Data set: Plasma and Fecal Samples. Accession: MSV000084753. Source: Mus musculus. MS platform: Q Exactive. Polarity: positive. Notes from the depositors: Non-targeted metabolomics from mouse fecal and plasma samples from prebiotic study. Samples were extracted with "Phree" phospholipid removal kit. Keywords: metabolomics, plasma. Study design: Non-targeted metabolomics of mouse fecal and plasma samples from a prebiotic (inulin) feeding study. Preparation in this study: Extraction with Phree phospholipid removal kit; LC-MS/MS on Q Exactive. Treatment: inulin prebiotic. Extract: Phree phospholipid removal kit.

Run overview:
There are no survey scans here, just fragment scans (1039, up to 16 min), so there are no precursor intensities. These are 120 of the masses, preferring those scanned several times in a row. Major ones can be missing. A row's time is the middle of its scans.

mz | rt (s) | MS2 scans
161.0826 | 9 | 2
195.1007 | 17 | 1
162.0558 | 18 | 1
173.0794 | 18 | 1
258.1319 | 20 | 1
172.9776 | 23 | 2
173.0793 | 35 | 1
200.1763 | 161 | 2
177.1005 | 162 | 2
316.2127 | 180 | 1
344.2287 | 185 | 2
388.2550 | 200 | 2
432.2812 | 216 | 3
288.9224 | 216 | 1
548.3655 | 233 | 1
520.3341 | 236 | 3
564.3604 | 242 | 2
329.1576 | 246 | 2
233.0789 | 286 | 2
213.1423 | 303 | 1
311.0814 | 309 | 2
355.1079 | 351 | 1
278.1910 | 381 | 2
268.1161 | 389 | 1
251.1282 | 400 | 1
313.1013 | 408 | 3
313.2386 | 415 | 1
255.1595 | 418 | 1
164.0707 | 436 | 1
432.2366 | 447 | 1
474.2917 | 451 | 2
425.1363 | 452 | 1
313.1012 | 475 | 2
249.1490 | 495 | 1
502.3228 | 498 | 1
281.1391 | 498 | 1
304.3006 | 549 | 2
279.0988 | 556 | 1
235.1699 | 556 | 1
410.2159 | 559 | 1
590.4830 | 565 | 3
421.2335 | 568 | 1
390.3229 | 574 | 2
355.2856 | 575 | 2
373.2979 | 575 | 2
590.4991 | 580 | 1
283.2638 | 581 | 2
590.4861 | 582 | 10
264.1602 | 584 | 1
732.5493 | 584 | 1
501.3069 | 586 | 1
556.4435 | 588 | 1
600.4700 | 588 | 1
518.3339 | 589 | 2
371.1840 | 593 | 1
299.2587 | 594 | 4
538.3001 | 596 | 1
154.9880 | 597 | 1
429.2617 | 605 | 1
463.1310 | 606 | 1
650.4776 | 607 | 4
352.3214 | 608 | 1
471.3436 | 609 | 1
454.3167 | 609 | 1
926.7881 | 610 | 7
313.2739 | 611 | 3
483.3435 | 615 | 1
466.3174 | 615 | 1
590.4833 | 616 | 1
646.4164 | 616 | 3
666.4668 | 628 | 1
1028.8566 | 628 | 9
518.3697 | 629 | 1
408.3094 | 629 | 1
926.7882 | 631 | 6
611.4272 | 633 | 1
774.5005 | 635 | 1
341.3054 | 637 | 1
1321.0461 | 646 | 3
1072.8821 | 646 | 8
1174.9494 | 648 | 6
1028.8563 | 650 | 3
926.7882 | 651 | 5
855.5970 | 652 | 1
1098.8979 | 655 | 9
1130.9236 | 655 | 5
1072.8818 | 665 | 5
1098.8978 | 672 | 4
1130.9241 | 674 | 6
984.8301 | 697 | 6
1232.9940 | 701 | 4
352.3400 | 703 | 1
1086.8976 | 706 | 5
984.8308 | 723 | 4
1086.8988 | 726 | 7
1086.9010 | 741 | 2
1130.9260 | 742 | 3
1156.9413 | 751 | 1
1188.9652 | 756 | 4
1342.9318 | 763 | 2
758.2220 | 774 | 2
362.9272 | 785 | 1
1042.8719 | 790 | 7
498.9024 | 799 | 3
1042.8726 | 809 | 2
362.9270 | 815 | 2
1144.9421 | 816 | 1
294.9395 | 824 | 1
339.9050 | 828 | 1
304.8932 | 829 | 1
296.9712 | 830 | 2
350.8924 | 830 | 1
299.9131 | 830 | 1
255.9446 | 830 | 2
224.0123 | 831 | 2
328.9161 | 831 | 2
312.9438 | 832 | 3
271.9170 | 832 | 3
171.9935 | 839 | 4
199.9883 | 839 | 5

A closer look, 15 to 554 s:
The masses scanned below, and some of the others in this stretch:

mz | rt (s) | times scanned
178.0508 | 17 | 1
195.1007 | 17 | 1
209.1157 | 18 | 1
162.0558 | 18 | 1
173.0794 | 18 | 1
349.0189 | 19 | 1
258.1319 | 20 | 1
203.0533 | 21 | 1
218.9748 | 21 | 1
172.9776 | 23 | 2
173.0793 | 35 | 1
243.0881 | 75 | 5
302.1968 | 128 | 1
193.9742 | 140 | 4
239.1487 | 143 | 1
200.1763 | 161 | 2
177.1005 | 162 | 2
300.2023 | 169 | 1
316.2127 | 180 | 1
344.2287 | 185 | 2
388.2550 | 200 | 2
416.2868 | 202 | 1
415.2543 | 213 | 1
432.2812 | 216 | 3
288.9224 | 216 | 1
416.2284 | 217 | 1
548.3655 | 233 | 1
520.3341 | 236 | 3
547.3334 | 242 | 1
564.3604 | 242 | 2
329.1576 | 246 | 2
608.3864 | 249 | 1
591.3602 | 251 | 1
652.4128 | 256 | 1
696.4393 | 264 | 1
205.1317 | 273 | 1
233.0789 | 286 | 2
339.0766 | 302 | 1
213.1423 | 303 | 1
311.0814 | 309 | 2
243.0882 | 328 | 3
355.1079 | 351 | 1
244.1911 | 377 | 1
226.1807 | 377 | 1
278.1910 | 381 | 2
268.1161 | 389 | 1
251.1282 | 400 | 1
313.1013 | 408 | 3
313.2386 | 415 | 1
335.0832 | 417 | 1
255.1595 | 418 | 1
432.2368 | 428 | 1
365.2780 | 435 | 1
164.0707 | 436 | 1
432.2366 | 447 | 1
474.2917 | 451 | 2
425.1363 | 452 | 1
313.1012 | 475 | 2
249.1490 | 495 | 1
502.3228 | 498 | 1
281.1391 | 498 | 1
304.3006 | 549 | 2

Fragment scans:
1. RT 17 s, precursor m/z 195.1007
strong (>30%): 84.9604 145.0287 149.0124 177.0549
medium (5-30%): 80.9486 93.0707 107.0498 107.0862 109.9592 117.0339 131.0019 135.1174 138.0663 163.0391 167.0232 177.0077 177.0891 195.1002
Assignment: Fragments with one fitting formula: 138.0663 C6H8N3O+, 135.1174 C10H15+, 107.0862 C8H11+, 107.0498 C7H7O+, 93.0707 C7H9+. No confident formula. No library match.

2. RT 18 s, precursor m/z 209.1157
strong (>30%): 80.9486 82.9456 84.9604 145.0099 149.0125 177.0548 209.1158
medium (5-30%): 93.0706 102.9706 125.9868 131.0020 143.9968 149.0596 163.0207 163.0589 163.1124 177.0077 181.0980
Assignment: Tentative composition C10H18NaO3+. This spectrum alone may not be enough to confirm it. Much of the strong signal is not assigned to this ion.

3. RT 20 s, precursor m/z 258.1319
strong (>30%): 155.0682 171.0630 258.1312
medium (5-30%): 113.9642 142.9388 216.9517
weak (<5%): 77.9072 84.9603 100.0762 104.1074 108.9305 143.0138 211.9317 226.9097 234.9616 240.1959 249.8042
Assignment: Likely formula C10H21NO5 ([M+Na]+, ion C10H21NNaO5+). Another ion of the same compound would help confirm this.
Annotated peaks:
  258.1312 = precursor
  171.0630 = C6H12NaO4+ (loss of C4H9NO)
  155.0682 = C6H12NaO3+

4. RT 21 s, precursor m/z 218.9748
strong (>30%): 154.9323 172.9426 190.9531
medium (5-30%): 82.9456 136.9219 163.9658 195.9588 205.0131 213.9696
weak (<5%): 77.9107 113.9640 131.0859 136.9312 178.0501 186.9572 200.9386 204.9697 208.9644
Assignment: Reads as inorganic or metal-containing ion.

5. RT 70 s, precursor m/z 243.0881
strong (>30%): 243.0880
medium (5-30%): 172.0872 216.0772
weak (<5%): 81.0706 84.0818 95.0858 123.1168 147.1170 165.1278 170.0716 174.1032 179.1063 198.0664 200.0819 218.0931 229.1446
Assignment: [M+H]+ of C12H10N4O2, probably lumichrome, Cc1cc2nc3[nH]c(=O)[nH]c(=O)c3nc2cc1C.
Chance of each structure for C12H10N4O2 [M+H]+:
  lumichrome, Cc1cc2nc3[nH]c(=O)[nH]c(=O)c3nc2cc1C: 76%
  not listed: 24%
Annotated peaks:
  243.0880 = precursor
  216.0772 = C11H10N3O2+ (loss of HCN)
  200.0819 = C11H10N3O+ (loss of HNCO)
  198.0664 = C11H8N3O+ (loss of CH3NO)
  172.0872 = C10H10N3+ (loss of C2HNO2)

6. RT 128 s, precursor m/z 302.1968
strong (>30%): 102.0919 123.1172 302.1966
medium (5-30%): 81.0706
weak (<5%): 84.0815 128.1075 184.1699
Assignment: [M+H]+ of C15H27NO5; best candidate, uncertain: CC1(C)CC(OC(=O)CCC(=O)O)CC(C)(C)N1CCO.
Chance of each structure for C15H27NO5 [M+H]+:
  CC1(C)CC(OC(=O)CCC(=O)O)CC(C)(C)N1CCO: 65%
  CC1(C)CC(O)CC(C)(C)N1CCOC(=O)CCC(=O)O: 5%
  CCON1C(C)(C)CC(OC(=O)CCC(=O)O)CC1(C)C: 4%
  CC(O)N1C(C)(C)CC(OC(=O)CCC(=O)O)CC1(C)C: 3%
  not listed: 23%
Annotated peaks:
  302.1966 = precursor
  123.1172 = C9H15+
  102.0919 = C5H12NO+
  84.0815 = C5H10N+
  81.0706 = C6H9+

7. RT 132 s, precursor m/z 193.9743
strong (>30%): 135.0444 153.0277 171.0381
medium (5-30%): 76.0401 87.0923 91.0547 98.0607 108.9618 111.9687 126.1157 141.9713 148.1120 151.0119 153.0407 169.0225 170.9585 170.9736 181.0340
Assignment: No confident formula. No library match.

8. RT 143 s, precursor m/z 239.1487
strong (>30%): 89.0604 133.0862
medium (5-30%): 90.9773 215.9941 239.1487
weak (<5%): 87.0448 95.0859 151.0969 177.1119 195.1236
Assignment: Ion formula C10H23O6+; adduct and structure open. Likely class: Organooxygen compounds. Possibly formed in the source.
Annotated peaks:
  239.1487 = precursor
  133.0862 = C6H13O3+
  89.0604 = C4H9O2+

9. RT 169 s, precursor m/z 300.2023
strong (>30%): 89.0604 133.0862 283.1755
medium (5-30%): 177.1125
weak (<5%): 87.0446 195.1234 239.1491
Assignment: Best structure, with high confidence: Hexaethylene glycol, OCCOCCOCCOCCOCCOCCO (C12H26O7, [M+NH4]+).
Chance of each structure for C12H26O7 [M+NH4]+:
  Hexaethylene glycol, OCCOCCOCCOCCOCCOCCO: 95%
  not listed: 5%
Annotated peaks:
  283.1755 = C12H27O7+ (loss of NH3)
  133.0862 = C6H13O3+ (piece *CCOCCOCCO)
  89.0604 = C4H9O2+ (piece *CCOCCO)

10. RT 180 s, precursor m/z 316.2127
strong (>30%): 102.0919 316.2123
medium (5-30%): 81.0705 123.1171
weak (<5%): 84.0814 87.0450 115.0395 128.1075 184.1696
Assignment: Likely formula C16H29NO5 ([M+H]+, ion C16H30NO5+).
Chance of each structure for C16H29NO5 [M+H]+:
  COC(=O)CCC(=O)OCCN1C(C)(C)CC(O)CC1(C)C: 11%
  CC1(C)CC(OC(=O)CCCC(=O)O)CC(C)(C)N1CCO (in silico): 3%
  COC(=O)CCC(=O)OC1CC(C)(C)N(CCO)C(C)(C)C1 (in silico): 3%
  not listed: 83%
Annotated peaks:
  316.2123 = precursor
  123.1171 = C9H15+
  102.0919 = C5H12NO+
  84.0814 = C5H10N+
  81.0705 = C6H9+

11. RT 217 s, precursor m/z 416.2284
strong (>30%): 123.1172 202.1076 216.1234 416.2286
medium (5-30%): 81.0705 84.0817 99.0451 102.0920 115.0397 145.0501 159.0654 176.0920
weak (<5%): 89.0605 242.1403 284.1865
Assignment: Likely formula C20H33NO8 ([M+H]+, ion C20H34NO8+).
Annotated peaks:
  416.2286 = precursor
  242.1403 = C12H20NO4+
  216.1234 = C10H18NO4+
  202.1076 = C9H16NO4+
  176.0920 = C7H14NO4+
  159.0654 = C7H11O4+
  145.0501 = C6H9O4+
  123.1172 = C9H15+
  115.0397 = C5H7O3+
  102.0920 = C5H12NO+
  99.0451 = C5H7O2+
  84.0817 = C5H10N+
  81.0705 = C6H9+

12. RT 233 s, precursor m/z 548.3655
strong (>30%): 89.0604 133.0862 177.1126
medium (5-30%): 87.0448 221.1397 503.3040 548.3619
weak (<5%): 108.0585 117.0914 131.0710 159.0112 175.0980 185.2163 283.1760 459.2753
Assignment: Likely formula C24H50O12 ([M+NH4]+, ion C24H54NO12+).
Chance of each structure for C24H50O12 [M+NH4]+:
  CCOCCOCCOCCOCCOCCOCCOCCOCCOCCOCCOCCO (in silico): 13%
  not listed: 87%
Annotated peaks:
  548.3619 = precursor
  221.1397 = C10H21O5+
  177.1126 = C8H17O4+
  133.0862 = C6H13O3+
  131.0710 = C6H11O3+
  89.0604 = C4H9O2+
  87.0448 = C4H7O2+

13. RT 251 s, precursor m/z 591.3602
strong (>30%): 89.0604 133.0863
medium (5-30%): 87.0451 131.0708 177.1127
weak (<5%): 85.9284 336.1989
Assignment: Putatively HO-PEG13-OH (C26H54O14, [M+H]+): OCCOCCOCCOCCOCCOCCOCCOCCOCCOCCOCCOCCOCCO.
Annotated peaks:
  177.1127 = C8H17O4+ (piece *CCOCCOCCOCCO)
  133.0863 = C6H13O3+ (piece *CCOCCOCCO)
  131.0708 = C6H11O3+
  89.0604 = C4H9O2+ (piece *CCOCCO)
  87.0451 = C4H7O2+

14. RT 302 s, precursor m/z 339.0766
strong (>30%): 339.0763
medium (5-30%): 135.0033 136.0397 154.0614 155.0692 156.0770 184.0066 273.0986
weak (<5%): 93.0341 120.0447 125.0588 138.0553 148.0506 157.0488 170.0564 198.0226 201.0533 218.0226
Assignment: Likely formula C13H14N4O5S ([M+H]+, ion C13H15N4O5S+).
Chance of each structure for C13H14N4O5S [M+H]+:
  COc1cc(NS(=O)(=O)c2ccc(NC=O)cc2)nc(OC)n1: 49%
  COc1cc(OC)nc(NS(=O)(=O)c2ccc(NC=O)cc2)n1 (in silico): 6%
  not listed: 45%
Annotated peaks:
  339.0763 = precursor
  273.0986 = C13H13N4O3+ (loss of H2O2S)
  201.0533 = C10H7N3O2+•
  198.0226 = C8H8NO3S+
  184.0066 = C7H6NO3S+
  170.0564 = C6H8N3O3+
  156.0770 = C6H10N3O2+
  155.0692 = C6H9N3O2+•
  154.0614 = C6H8N3O2+
  148.0506 = C7H6N3O+
  138.0553 = C7H8NO2+
  136.0397 = C7H6NO2+
  135.0033 = C2H3N2O5+
  120.0447 = C7H6NO+
  93.0341 = C6H5O+

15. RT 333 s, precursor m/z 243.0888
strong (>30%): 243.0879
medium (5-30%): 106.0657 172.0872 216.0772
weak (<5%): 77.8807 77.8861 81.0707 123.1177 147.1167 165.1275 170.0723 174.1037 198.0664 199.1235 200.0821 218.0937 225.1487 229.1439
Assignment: [M+H]+ of C12H10N4O2, probably lumichrome, Cc1cc2nc3[nH]c(=O)[nH]c(=O)c3nc2cc1C.
Chance of each structure for C12H10N4O2 [M+H]+:
  lumichrome, Cc1cc2nc3[nH]c(=O)[nH]c(=O)c3nc2cc1C: 74%
  not listed: 26%
Annotated peaks:
  243.0879 = precursor
  216.0772 = C11H10N3O2+ (loss of HCN)
  200.0821 = C11H10N3O+ (loss of HNCO)
  198.0664 = C11H8N3O+ (loss of CH3NO)
  172.0872 = C10H10N3+ (loss of C2HNO2)
  106.0657 = C7H8N+

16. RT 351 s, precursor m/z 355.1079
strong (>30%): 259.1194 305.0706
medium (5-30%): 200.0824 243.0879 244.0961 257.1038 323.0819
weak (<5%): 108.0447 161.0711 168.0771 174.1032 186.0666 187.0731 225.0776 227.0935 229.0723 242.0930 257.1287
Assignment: Likely formula C14H18N4O5S ([M+H]+, ion C14H19N4O5S+).
Annotated peaks:
  323.0819 = C13H15N4O4S+ (loss of CH4O)
  305.0706 = C13H13N4O3S+
  259.1194 = C13H15N4O2+ (loss of CH4O3S)
  257.1038 = C13H13N4O2+
  244.0961 = C12H12N4O2+•
  243.0879 = C12H11N4O2+
  242.0930 = C13H12N3O2+
  200.0824 = C11H10N3O+
  186.0666 = C10H8N3O+
  168.0771 = C7H10N3O2+

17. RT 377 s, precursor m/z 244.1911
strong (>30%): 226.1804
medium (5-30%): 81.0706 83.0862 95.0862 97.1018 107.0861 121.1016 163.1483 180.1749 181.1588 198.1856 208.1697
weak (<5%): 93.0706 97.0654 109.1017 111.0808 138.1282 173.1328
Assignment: Likely formula C13H25NO3 ([M+H]+, ion C13H26NO3+). Likely class: Fatty Acyls.
Chance of each structure for C13H25NO3 [M+H]+:
  13-amino-13-oxotridecanoic acid, NC(=O)CCCCCCCCCCCC(=O)O (in silico): 21%
  not listed: 79%
Annotated peaks:
  226.1804 = C13H24NO2+ (loss of H2O)
  208.1697 = C13H22NO+ (loss of 2 H2O)
  198.1856 = C12H24NO+ (loss of CH2O2)
  181.1588 = C12H21O+ (loss of CH5NO2)
  180.1749 = C12H22N+ (loss of CH2O2 + H2O)
  173.1328 = C13H17+
  163.1483 = C12H19+
  121.1016 = C9H13+
  107.0861 = C8H11+
  97.1018 = C7H13+
  95.0862 = C7H11+
  83.0862 = C6H11+
  81.0706 = C6H9+

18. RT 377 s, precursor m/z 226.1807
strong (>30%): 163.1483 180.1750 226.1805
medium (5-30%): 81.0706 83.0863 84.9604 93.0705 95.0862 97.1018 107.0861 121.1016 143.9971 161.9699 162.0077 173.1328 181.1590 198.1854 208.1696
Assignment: Comes out with scan 17, and together they fit one molecule, C13H25NO3, as [M+H]+ there and [M+H-H2O]+ here. So this ion is probably C13H24NO2+.
Annotated peaks:
  226.1805 = precursor
  208.1696 = C13H22NO+ (loss of H2O)
  198.1854 = C12H24NO+ (loss of CO)
  181.1590 = C12H21O+ (loss of CH3NO)
  180.1750 = C12H22N+ (loss of CH2O2)
  173.1328 = C13H17+ (loss of 2 H2O + NH3)
  163.1483 = C12H19+ (loss of CH5NO2)
  121.1016 = C9H13+
  107.0861 = C8H11+
  97.1018 = C7H13+
  95.0862 = C7H11+
  93.0705 = C7H9+
  83.0863 = C6H11+
  81.0706 = C6H9+

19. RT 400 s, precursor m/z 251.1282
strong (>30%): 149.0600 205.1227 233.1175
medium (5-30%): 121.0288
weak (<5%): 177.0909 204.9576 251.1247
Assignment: Likely formula C14H18O4 ([M+H]+, ion C14H19O4+).
Chance of each structure for C14H18O4 [M+H]+:
  5-(4-ethoxyphenyl)-3-methyl-5-oxopentanoic acid, CCOc1ccc(C(=O)CC(C)CC(=O)O)cc1: 22%
  6-(4-ethoxyphenyl)-6-oxohexanoic acid, CCOc1ccc(C(=O)CCCCC(=O)O)cc1: 17%
  not listed: 61%
Annotated peaks:
  233.1175 = C14H17O3+ (loss of H2O)
  205.1227 = C13H17O2+ (loss of CH2O2)
  149.0600 = C9H9O2+
  121.0288 = C7H5O2+

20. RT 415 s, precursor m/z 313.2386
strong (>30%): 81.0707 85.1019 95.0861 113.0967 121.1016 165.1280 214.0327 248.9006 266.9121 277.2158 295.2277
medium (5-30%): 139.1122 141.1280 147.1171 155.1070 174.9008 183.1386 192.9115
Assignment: Ion formula C18H33O4+; adduct and structure open.
Annotated peaks:
  295.2277 = C18H31O3+ (loss of H2O)
  183.1386 = C11H19O2+
  165.1280 = C11H17O+
  155.1070 = C9H15O2+
  147.1171 = C11H15+
  141.1280 = C9H17O+
  139.1122 = C9H15O+
  121.1016 = C9H13+
  113.0967 = C7H13O+
  95.0861 = C7H11+
  85.1019 = C6H13+
  81.0707 = C6H9+

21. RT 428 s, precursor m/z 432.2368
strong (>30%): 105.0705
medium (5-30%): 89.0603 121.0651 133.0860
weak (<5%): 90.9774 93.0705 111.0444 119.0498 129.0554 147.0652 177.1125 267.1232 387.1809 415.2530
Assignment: Likely formula C24H30O6 ([M+NH4]+, ion C24H34NO6+).
Chance of each structure for C24H30O6 [M+NH4]+:
  Cc1ccc(C2OC3COC(c4ccc(C(C)C)cc4)OC3C(C(O)CO)O2)cc1 (in silico): 11%
  not listed: 89%
Annotated peaks:
  121.0651 = C8H9O+
  105.0705 = C8H9+

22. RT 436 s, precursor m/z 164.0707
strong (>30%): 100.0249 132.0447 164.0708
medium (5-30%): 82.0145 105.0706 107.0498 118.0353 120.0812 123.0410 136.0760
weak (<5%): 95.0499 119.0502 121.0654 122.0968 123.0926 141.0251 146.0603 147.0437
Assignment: Tentative composition C9H10NO2+.
Annotated peaks:
  164.0708 = precursor
  146.0603 = C9H8NO+ (loss of H2O)
  136.0760 = C8H10NO+ (loss of CO)
  132.0447 = C8H6NO+ (loss of CH4O)
  121.0654 = C8H9O+ (loss of HNCO)
  120.0812 = C8H10N+ (loss of CO2)
  107.0498 = C7H7O+ (loss of C2H3NO)
  105.0706 = C8H9+ (loss of CHNO2)

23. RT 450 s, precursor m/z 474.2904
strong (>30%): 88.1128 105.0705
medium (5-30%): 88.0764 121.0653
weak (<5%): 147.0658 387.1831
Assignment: Fragments with one fitting formula: 121.0653 C8H9O+, 105.0705 C8H9+, 88.1128 C5H14N+, 88.0764 C4H10NO+. Ranked ion formulas (unconfirmed): C20H44NO11+ 0.13; C24H44NO6S+ 0.10. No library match.

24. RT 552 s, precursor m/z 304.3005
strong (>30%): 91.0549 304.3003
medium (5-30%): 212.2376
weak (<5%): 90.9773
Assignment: Ion formula C21H38N+; adduct and structure open.
Annotated peaks:
  304.3003 = precursor
  212.2376 = C14H30N+ (loss of C7H8)
  91.0549 = C7H7+

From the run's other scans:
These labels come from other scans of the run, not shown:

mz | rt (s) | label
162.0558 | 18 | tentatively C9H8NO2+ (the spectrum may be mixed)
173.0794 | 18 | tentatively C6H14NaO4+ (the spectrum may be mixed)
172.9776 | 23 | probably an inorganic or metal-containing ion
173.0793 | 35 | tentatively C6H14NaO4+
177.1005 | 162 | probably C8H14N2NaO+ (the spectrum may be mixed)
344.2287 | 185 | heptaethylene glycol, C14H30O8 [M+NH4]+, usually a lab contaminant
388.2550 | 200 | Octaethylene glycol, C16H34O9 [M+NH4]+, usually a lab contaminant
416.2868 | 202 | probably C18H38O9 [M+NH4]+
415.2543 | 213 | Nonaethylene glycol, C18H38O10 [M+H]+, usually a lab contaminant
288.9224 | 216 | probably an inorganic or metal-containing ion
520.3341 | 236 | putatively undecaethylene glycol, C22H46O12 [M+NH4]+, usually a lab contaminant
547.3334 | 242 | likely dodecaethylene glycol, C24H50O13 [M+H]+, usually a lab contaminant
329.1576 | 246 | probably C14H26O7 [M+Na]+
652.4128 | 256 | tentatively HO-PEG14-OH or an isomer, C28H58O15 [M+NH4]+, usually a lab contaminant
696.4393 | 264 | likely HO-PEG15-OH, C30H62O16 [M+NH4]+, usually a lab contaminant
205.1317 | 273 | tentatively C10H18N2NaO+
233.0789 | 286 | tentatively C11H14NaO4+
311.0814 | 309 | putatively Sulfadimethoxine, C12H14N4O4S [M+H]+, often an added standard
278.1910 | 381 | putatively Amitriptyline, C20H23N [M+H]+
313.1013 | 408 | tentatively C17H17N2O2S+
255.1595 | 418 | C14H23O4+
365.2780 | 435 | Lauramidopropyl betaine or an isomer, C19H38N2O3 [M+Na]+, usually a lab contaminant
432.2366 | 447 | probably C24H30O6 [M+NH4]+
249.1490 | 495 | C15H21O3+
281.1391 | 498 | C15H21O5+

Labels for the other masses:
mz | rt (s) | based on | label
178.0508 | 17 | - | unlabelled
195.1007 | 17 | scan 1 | unlabelled
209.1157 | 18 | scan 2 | tentatively C10H18NaO3+ (the spectrum may be mixed)
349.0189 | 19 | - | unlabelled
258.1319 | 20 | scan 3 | probably C10H21NO5 [M+Na]+
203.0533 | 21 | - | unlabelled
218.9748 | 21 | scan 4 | probably an inorganic or metal-containing ion
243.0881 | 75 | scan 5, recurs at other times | likely lumichrome, C12H10N4O2 [M+H]+ (perhaps background, or a peak's tail)
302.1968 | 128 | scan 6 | tentatively CC1(C)CC(OC(=O)CCC(=O)O)CC(C)(C)N1CCO, C15H27NO5 [M+H]+, usually a lab contaminant
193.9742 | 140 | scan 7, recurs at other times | unlabelled (perhaps background, or a peak's tail)
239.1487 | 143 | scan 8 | C10H23O6+
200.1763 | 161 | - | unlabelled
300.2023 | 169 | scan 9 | Hexaethylene glycol, C12H26O7 [M+NH4]+, usually a lab contaminant
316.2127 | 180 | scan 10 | probably C16H29NO5 [M+H]+
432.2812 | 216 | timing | probably [M+NH4]+ of the molecule that gives 415.2543 (Nonaethylene glycol), usually a lab contaminant
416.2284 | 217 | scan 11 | probably C20H33NO8 [M+H]+
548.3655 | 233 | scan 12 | probably C24H50O12 [M+NH4]+
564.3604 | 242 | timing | probably [M+NH4]+ of the molecule that gives 547.3334 (likely dodecaethylene glycol), usually a lab contaminant
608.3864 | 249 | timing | probably [M+NH4]+ of the molecule that gives 591.3602 (putatively HO-PEG13-OH), usually a lab contaminant
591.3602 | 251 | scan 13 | putatively HO-PEG13-OH, C26H54O14 [M+H]+, usually a lab contaminant
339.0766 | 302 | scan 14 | probably C13H14N4O5S [M+H]+
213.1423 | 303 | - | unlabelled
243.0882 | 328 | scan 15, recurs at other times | likely lumichrome, C12H10N4O2 [M+H]+ (perhaps background, or a peak's tail)
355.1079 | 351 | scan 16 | probably C14H18N4O5S [M+H]+
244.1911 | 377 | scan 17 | probably C13H25NO3 [M+H]+
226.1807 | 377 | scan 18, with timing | probably [M+H-H2O]+ of the molecule that gives 244.1911 (C13H25NO3)
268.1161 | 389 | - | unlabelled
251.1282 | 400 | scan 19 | probably C14H18O4 [M+H]+
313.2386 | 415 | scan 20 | C18H33O4+
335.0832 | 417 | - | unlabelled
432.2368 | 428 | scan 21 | probably C24H30O6 [M+NH4]+
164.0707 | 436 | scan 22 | tentatively C9H10NO2+
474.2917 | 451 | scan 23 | unlabelled
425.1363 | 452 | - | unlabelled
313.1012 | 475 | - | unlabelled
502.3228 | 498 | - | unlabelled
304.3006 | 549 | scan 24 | C21H38N+

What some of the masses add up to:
- At 213 s, 2 masses probably come from one molecule, Nonaethylene glycol (C18H38O10), usually a lab contaminant: 415.2543 [M+H]+ and 432.2812 [M+NH4]+.
- At 242 s, 2 masses probably come from one molecule, likely dodecaethylene glycol (C24H50O13), usually a lab contaminant: 547.3334 [M+H]+ and 564.3604 [M+NH4]+.
- At 251 s, 2 masses probably come from one molecule, putatively HO-PEG13-OH (C26H54O14), usually a lab contaminant: 591.3602 [M+H]+ and 608.3864 [M+NH4]+.
- At 377 s, 2 masses probably come from one molecule, C13H25NO3: 244.1911 [M+H]+ and 226.1807 [M+H-H2O]+.